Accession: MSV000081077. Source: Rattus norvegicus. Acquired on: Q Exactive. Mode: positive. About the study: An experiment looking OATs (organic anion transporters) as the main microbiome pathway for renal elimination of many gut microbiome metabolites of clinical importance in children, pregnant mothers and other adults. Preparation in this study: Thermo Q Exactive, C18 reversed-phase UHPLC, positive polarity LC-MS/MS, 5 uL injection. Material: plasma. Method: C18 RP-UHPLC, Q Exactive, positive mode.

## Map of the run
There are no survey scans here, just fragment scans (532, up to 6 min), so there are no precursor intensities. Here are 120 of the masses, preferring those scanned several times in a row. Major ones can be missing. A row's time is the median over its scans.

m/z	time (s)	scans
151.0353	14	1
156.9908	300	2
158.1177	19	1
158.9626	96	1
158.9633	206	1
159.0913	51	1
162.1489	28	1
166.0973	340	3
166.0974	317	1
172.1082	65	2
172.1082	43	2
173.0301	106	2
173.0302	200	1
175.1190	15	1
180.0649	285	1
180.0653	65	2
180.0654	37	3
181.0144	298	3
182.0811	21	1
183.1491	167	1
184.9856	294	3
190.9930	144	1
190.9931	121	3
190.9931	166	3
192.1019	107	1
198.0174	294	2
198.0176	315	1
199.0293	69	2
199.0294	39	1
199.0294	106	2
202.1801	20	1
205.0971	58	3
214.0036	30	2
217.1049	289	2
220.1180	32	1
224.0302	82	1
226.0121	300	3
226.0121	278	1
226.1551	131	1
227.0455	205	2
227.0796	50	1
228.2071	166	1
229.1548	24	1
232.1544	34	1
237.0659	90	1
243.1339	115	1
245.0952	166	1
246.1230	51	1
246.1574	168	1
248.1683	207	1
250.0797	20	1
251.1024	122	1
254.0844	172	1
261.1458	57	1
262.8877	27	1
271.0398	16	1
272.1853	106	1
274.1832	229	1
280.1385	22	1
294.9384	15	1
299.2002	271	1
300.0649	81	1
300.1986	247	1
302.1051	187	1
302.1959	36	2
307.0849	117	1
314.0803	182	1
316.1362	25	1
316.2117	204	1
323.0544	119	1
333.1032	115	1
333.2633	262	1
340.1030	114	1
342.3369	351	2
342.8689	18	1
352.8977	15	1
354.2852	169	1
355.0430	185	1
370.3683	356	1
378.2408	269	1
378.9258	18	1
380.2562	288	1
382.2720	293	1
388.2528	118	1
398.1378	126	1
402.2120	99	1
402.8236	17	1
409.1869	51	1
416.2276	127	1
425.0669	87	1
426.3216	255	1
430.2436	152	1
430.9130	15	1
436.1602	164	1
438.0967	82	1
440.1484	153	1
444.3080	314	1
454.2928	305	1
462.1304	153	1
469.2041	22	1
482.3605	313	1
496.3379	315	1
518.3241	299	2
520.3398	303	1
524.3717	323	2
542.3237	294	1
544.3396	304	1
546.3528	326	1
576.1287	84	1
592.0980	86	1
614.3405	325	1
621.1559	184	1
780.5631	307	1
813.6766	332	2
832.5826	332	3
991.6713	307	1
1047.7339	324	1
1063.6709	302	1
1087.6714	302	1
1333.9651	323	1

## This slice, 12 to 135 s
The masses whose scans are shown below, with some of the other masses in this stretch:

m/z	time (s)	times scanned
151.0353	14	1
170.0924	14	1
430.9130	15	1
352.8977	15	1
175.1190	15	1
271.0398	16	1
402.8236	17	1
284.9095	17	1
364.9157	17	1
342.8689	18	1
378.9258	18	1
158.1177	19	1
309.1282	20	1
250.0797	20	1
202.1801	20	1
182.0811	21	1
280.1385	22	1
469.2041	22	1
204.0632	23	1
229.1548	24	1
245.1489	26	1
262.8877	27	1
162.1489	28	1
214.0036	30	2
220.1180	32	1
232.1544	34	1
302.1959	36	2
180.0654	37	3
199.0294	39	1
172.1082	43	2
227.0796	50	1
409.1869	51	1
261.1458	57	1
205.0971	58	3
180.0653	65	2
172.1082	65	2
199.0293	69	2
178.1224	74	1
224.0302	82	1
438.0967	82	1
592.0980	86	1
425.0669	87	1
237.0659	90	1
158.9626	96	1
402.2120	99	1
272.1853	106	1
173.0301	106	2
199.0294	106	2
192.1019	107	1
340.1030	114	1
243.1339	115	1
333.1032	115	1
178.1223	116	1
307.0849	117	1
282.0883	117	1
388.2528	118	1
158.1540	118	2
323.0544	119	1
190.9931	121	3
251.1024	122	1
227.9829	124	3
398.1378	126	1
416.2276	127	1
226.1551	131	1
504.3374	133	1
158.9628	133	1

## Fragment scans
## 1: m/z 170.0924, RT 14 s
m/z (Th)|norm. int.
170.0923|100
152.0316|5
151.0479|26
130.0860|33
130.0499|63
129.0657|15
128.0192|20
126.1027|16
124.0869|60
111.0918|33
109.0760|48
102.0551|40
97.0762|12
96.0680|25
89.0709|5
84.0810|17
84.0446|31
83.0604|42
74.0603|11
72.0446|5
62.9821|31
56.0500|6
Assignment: The ion is C7H12N3O2+. Likely class: Carboxylic acids and derivatives.
Fragment ions:
  m/z 170.0923 C7H12N3O2+ (precursor)
  m/z 130.0860 C6H12NO2+ loss of CN2
  m/z 129.0657 C5H9N2O2+ loss of C2H3N
  m/z 126.1027 C6H12N3+ loss of CO2
  m/z 124.0869 C6H10N3+ loss of CH2O2
  m/z 111.0918 C6H11N2+ loss of CHNO2
  m/z 109.0760 C6H9N2+ loss of CH3NO2
  m/z 102.0551 C4H8NO2+ loss of C3H4N2
  m/z 97.0762 C5H9N2+ loss of C2H3NO2
  m/z 89.0709 C3H9N2O+ loss of C4H3NO
  m/z 84.0810 C5H10N+ loss of C2H2N2O2
  m/z 84.0446 C4H6NO+ loss of C3H6N2O
  m/z 83.0604 C4H7N2+ loss of C3H5NO2
  m/z 74.0603 C3H8NO+ loss of C4H4N2O
  m/z 72.0446 C3H6NO+ loss of C4H6N2O
  m/z 56.0500 C3H6N+

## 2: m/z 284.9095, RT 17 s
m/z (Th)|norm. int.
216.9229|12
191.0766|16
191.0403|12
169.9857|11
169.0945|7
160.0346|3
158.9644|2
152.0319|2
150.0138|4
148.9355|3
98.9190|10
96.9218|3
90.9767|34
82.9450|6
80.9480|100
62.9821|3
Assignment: Likely inorganic or metal-containing ion.

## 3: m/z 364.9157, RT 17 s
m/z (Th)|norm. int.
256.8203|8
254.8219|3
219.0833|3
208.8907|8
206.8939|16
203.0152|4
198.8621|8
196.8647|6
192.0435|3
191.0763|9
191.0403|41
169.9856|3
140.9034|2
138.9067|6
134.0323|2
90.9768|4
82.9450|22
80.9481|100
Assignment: Likely inorganic or metal-containing ion.

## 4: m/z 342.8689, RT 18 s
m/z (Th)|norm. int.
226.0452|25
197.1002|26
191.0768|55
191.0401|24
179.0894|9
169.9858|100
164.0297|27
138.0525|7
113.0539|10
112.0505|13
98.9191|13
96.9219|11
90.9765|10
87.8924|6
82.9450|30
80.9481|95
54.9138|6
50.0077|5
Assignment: Likely inorganic or metal-containing ion. A better scan would help confirm this.

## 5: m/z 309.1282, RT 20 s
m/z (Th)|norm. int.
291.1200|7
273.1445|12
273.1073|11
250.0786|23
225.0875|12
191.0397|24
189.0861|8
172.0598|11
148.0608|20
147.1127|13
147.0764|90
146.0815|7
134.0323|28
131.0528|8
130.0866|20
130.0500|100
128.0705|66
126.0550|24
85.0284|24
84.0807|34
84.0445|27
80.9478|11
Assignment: Best ion formula, uncertain: C11H21N2O8+.
Fragment ions:
  m/z 291.1200 C11H19N2O7+ loss of H2O
  m/z 273.1073 C11H17N2O6+ loss of 2 H2O
  m/z 225.0875 C10H13N2O4+
  m/z 172.0598 C7H10NO4+
  m/z 148.0608 C5H10NO4+
  m/z 147.1127 C6H15N2O2+
  m/z 147.0764 C5H11N2O3+
  m/z 146.0815 C6H12NO3+
  m/z 130.0866 C6H12NO2+
  m/z 130.0500 C5H8NO3+
  m/z 128.0705 C6H10NO2+
  m/z 126.0550 C6H8NO2+
  m/z 85.0284 C4H5O2+
  m/z 84.0807 C5H10N+
  m/z 84.0445 C4H6NO+

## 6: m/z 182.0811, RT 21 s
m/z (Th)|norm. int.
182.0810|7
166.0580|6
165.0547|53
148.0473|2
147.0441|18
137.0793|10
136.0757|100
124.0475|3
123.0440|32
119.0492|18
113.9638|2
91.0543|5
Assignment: [M+H]+ of Tyrosine (C9H11NO3); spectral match. c1cc(O)ccc1CC(N)C(=O)O. (Organic acids and derivatives / Carboxylic acids and derivatives).
Fragment ions:
  m/z 182.0810 C9H12NO3+ (precursor)
  m/z 165.0547 C9H9O3+ loss of NH3
  m/z 147.0441 C9H7O2+ loss of H2O + NH3
  m/z 136.0757 C8H10NO+ loss of CH2O2
  m/z 123.0440 C7H7O2+ loss of C2H5NO
  m/z 119.0492 C8H7O+ loss of CH5NO2
  m/z 91.0543 C7H7+ loss of C2H5NO3

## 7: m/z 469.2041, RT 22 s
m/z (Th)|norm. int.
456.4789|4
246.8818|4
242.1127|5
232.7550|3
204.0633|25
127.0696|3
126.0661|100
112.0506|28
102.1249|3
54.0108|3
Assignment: Fragments with one fitting formula: 126.0661 C5H8N3O+, 112.0506 C4H6N3O+. Formula: undetermined. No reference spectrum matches.

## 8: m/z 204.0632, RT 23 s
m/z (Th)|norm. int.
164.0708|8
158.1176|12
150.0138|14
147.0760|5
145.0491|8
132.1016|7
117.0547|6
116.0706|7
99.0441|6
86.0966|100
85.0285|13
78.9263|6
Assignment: Elutes with scan 6, and the two masses fit one molecule, C9H11NO3, as [M+H]+ there and [M+Na]+ here. So this ion is probably C9H11NNaO3+.

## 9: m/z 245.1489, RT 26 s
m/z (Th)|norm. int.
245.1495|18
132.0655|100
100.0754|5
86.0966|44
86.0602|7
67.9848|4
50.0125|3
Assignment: Likely CC(C)CC(N)C(=O)N1CC(O)CC1C(=O)O or a close isomer (C11H20N2O4, [M+H]+). Likely class: Carboxylic acids and derivatives.
Fragment ions:
  m/z 245.1495 C11H21N2O4+ (precursor)
  m/z 132.0655 C5H10NO3+
  m/z 100.0754 C5H10NO+
  m/z 86.0966 C5H12N+
  m/z 86.0602 C4H8NO+

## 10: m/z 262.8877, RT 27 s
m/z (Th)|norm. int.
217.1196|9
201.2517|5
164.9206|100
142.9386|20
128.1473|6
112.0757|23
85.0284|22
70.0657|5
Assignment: Formula: undetermined. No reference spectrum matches.

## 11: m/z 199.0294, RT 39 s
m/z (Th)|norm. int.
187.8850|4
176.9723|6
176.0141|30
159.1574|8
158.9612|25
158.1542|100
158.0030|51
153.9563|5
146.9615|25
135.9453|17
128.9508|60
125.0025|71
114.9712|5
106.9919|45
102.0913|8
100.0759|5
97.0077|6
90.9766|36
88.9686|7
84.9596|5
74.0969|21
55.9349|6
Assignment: Reads as iron adduct ion (FeC7H13NO2+).

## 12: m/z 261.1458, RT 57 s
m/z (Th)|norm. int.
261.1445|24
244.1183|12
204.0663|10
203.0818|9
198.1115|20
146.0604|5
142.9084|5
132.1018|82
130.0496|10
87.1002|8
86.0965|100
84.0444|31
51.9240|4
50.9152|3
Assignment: Tentatively gamma-Glutamylleucine, CC(C)CC(NC(=O)CCC(N)C(=O)O)C(=O)O or a related isomer (C11H20N2O5, [M+H]+). Likely class: Carboxylic acids and derivatives.
Fragment ions:
  m/z 261.1445 C11H21N2O5+ (precursor)
  m/z 244.1183 C11H18NO5+ loss of NH3
  m/z 146.0604 C9H8NO+
  m/z 132.1018 C6H14NO2+
  m/z 130.0496 C5H8NO3+
  m/z 86.0965 C5H12N+
  m/z 84.0444 C4H6NO+

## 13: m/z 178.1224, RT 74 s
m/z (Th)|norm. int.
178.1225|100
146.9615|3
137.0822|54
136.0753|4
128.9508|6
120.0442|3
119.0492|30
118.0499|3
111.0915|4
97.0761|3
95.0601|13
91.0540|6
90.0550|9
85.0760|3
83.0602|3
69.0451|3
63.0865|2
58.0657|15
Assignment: The ion is C11H16NO+.

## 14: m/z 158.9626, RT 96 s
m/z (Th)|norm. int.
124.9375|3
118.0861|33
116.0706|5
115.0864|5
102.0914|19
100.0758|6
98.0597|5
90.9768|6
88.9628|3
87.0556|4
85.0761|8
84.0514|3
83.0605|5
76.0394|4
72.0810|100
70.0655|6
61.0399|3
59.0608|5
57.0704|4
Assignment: Formula: undetermined. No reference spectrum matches.

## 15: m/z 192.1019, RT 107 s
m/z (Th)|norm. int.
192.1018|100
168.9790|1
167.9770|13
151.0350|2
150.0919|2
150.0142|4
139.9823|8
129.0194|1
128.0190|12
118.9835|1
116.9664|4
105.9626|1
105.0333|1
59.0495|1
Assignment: Losses from the precursor: C2H2O to 150.0919. Fragments with one fitting formula: 150.0919 C9H12NO+, 59.0495 C3H7O+. Formula: undetermined. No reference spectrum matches.

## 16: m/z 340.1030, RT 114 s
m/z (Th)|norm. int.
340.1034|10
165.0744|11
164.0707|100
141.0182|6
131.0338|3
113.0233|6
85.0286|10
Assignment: Ion C15H18NO8+, likely [M+H]+ of C15H17NO8; structure open. Likely class: Organooxygen compounds.
Fragment ions:
  m/z 340.1034 C15H18NO8+ (precursor)
  m/z 164.0707 C9H10NO2+
  m/z 141.0182 C6H5O4+
  m/z 113.0233 C5H5O3+
  m/z 85.0286 C4H5O2+
Candidates for C15H17NO8 [M+H]+, with the chance of each:
  0.29 O=C1CCc2cc(OC3OC(C(=O)O)C(O)C(O)C3O)ccc2N1
  0.04 C=CC(=O)Nc1ccc(OC2OC(C(=O)O)C(O)C(O)C2O)cc1
  0.04 5-Hydroxy-6-methoxyindole glucuronide, COc1cc2[nH]ccc2cc1OC1OC(C(=O)O)C(O)C(O)C1O
  0.63 something else

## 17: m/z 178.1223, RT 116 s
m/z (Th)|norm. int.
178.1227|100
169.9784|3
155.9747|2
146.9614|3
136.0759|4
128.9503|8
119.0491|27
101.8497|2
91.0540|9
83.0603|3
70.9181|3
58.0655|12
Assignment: The ion is C11H16NO+.
Fragment ions:
  m/z 178.1227 C11H16NO+ (precursor)
  m/z 136.0759 C8H10NO+ loss of C3H6
  m/z 119.0491 C8H7O+ loss of C3H9N
  m/z 91.0540 C7H7+ loss of C4H9NO
  m/z 58.0655 C3H8N+
Candidates for C11H16NO [M]+, with the chance of each:
  0.24 (2-formylphenyl)methyl-trimethylazanium, C[N+](C)(C)Cc1ccccc1C=O
  0.14 trimethyl(phenacyl)azanium, C[N+](C)(C)CC(=O)c1ccccc1
  0.10 (3-formylphenyl)methyl-trimethylazanium, C[N+](C)(C)Cc1cccc(C=O)c1
  0.06 (4-formylphenyl)methyl-trimethylazanium, C[N+](C)(C)Cc1ccc(C=O)cc1
  0.46 something else

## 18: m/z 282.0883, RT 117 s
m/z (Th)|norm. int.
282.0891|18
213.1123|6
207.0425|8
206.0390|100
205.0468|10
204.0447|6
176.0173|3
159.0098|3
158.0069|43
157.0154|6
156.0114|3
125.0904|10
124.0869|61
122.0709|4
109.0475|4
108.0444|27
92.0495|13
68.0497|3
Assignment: Fragments with one fitting formula: 124.0869 C6H10N3+, 108.0444 C6H6NO+, 92.0495 C6H6N+. Formula: undetermined. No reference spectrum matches.

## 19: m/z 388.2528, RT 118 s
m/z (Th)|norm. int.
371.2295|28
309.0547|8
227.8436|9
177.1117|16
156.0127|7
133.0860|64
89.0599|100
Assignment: Likely Octaethylene glycol, OCCOCCOCCOCCOCCOCCOCCOCCO (C16H34O9, [M+NH4]+). Likely class: Organooxygen compounds.
Fragment ions:
  m/z 177.1117 C8H17O4+
  m/z 133.0860 C6H13O3+
  m/z 89.0599 C4H9O2+
Candidates for C16H34O9 [M+NH4]+, with the chance of each:
  0.90 Octaethylene glycol, OCCOCCOCCOCCOCCOCCOCCOCCO
  0.10 something else

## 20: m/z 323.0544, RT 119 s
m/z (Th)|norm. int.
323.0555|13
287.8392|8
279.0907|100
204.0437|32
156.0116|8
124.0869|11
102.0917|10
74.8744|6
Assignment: Fragments with one fitting formula: 102.0917 C5H12NO+. Formula: undetermined. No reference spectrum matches.

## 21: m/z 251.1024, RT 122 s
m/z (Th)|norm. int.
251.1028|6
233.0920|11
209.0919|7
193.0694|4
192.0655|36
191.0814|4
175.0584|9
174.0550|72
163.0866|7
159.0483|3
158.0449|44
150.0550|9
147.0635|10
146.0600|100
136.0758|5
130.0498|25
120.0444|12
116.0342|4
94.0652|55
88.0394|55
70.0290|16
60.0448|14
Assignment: [M+H]+ of C12H14N2O4; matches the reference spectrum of CC(=O)NC(CC(=O)c1ccccc1N)C(=O)O.
Fragment ions:
  m/z 251.1028 C12H15N2O4+ (precursor)
  m/z 233.0920 C12H13N2O3+ loss of H2O
  m/z 209.0919 C10H13N2O3+ loss of C2H2O
  m/z 192.0655 C10H10NO3+ loss of C2H5NO
  m/z 191.0814 C10H11N2O2+ loss of C2H4O2
  m/z 174.0550 C10H8NO2+ loss of C2H7NO2
  m/z 163.0866 C9H11N2O+ loss of C3H4O3
  m/z 158.0449 C6H8NO4+ loss of C6H7N
  m/z 150.0550 C8H8NO2+
  m/z 146.0600 C9H8NO+
  m/z 136.0758 C8H10NO+
  m/z 130.0498 C5H8NO3+
  m/z 120.0444 C7H6NO+
  m/z 116.0342 C4H6NO3+
  m/z 94.0652 C6H8N+
  m/z 88.0394 C3H6NO2+
  m/z 70.0290 C3H4NO+
  m/z 60.0448 C2H6NO+

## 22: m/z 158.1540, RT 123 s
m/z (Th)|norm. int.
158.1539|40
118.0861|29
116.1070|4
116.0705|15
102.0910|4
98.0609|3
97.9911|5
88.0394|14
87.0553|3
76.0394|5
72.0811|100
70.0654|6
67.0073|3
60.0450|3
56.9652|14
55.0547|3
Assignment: Ion C9H20NO+, likely [M+H]+ of C9H19NO; structure open.
Fragment ions:
  m/z 158.1539 C9H20NO+ (precursor)
  m/z 102.0910 C5H12NO+ loss of C4H8
  m/z 72.0811 C4H10N+ loss of C5H10O
  m/z 70.0654 C4H8N+ loss of C5H12O

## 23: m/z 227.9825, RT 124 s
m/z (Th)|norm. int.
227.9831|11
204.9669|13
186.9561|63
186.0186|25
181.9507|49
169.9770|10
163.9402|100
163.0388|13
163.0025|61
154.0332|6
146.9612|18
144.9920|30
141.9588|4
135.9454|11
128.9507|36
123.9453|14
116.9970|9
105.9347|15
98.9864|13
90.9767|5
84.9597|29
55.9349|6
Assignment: Likely inorganic or metal-containing ion.

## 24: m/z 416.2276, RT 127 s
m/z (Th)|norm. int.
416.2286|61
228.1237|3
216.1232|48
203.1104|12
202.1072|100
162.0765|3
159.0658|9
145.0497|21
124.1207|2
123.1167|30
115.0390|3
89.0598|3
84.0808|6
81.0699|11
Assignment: Ion C20H34NO8+, likely [M+H]+ of C20H33NO8; structure open.
Fragment ions:
  m/z 416.2286 C20H34NO8+ (precursor)
  m/z 216.1232 C10H18NO4+
  m/z 202.1072 C9H16NO4+
  m/z 159.0658 C7H11O4+
  m/z 145.0497 C6H9O4+
  m/z 123.1167 C9H15+
  m/z 84.0808 C5H10N+
  m/z 81.0699 C6H9+

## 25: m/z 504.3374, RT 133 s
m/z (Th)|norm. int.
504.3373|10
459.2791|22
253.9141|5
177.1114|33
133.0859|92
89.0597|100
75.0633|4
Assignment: [M+NH4]+ of C22H46O11; best candidate, uncertain: CCOCCOCCOCCOCCOCCOCCOCCOCCOCCOCCO. Likely class: Organooxygen compounds.
Fragment ions:
  m/z 504.3373 C22H50NO11+ (precursor)
  m/z 459.2791 C20H43O11+ loss of C2H7N
  m/z 177.1114 C8H17O4+
  m/z 133.0859 C6H13O3+
  m/z 89.0597 C4H9O2+
Candidates for C22H46O11 [M+NH4]+, with the chance of each:
  0.63 CCOCCOCCOCCOCCOCCOCCOCCOCCOCCOCCO
  0.03 OCCOCCOCCOCCOCCCCOCCOCCOCCOCCOCCO
  0.34 something else

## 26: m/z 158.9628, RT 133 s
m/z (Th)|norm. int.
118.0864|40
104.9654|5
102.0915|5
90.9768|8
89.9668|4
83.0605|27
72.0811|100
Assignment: Formula: undetermined. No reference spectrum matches.

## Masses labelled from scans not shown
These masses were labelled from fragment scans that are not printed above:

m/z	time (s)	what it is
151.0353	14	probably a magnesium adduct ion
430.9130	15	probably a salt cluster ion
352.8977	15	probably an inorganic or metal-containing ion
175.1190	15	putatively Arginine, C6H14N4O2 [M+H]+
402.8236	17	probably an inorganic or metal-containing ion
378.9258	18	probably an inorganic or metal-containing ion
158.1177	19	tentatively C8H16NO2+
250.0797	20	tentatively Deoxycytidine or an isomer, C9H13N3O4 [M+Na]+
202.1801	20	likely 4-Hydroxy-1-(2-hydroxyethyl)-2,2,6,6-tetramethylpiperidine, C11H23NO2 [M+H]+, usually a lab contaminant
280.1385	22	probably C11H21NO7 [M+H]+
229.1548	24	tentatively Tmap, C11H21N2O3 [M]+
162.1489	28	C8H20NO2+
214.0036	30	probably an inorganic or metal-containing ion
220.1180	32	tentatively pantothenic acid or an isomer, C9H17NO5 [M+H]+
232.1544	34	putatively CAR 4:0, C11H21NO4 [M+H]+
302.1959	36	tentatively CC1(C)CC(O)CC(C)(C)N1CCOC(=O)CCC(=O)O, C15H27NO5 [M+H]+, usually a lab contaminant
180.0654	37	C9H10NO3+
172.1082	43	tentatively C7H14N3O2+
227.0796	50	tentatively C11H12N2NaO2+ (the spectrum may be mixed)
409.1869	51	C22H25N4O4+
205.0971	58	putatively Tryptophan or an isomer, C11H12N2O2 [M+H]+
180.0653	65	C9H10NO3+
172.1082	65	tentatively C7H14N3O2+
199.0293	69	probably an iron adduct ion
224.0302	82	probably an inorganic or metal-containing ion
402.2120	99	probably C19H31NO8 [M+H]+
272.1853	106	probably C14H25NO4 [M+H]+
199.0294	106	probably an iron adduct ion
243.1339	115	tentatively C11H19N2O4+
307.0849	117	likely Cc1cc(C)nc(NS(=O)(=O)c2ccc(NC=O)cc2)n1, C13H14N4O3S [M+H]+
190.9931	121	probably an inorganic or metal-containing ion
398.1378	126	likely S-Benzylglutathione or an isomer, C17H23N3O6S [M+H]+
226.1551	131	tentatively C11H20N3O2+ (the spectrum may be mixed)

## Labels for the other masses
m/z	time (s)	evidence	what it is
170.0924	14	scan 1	C7H12N3O2+
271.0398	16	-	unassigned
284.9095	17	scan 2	probably an inorganic or metal-containing ion
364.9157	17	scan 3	probably an inorganic or metal-containing ion
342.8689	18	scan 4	probably an inorganic or metal-containing ion
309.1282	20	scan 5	tentatively C11H21N2O8+
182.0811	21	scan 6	putatively Tyrosine, C9H11NO3 [M+H]+
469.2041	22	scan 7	unassigned
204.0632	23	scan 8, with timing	probably [M+Na]+ of the molecule that gives 182.0811 (putatively Tyrosine)
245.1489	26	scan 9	likely CC(C)CC(N)C(=O)N1CC(O)CC1C(=O)O or an isomer, C11H20N2O4 [M+H]+
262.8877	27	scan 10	unassigned
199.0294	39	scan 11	probably an iron adduct ion
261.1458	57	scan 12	tentatively gamma-Glutamylleucine or an isomer, C11H20N2O5 [M+H]+
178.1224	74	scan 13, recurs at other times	probably C11H16NO+ (perhaps background, or a peak's tail)
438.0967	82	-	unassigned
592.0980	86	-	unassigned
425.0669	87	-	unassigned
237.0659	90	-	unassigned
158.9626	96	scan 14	unassigned
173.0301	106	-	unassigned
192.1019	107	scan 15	unassigned
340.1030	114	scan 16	probably C15H17NO8 [M+H]+
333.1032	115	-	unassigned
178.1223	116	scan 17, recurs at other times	C11H16NO+ (perhaps background, or a peak's tail)
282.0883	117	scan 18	unassigned
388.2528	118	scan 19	likely Octaethylene glycol, C16H34O9 [M+NH4]+, usually a lab contaminant
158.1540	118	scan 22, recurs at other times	probably C9H19NO [M+H]+ (perhaps background, or a peak's tail)
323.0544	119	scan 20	unassigned
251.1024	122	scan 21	putatively CC(=O)NC(CC(=O)c1ccccc1N)C(=O)O, C12H14N2O4 [M+H]+
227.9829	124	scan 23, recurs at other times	probably an inorganic or metal-containing ion (perhaps background, or a peak's tail)
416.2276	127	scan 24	probably C20H33NO8 [M+H]+
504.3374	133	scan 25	tentatively CCOCCOCCOCCOCCOCCOCCOCCOCCOCCOCCO, C22H46O11 [M+NH4]+, usually a lab contaminant
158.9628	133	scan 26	unassigned

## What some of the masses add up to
- At 21 s, 2 masses probably come from one molecule, putatively Tyrosine (C9H11NO3): 182.0811 [M+H]+ and 204.0632 [M+Na]+.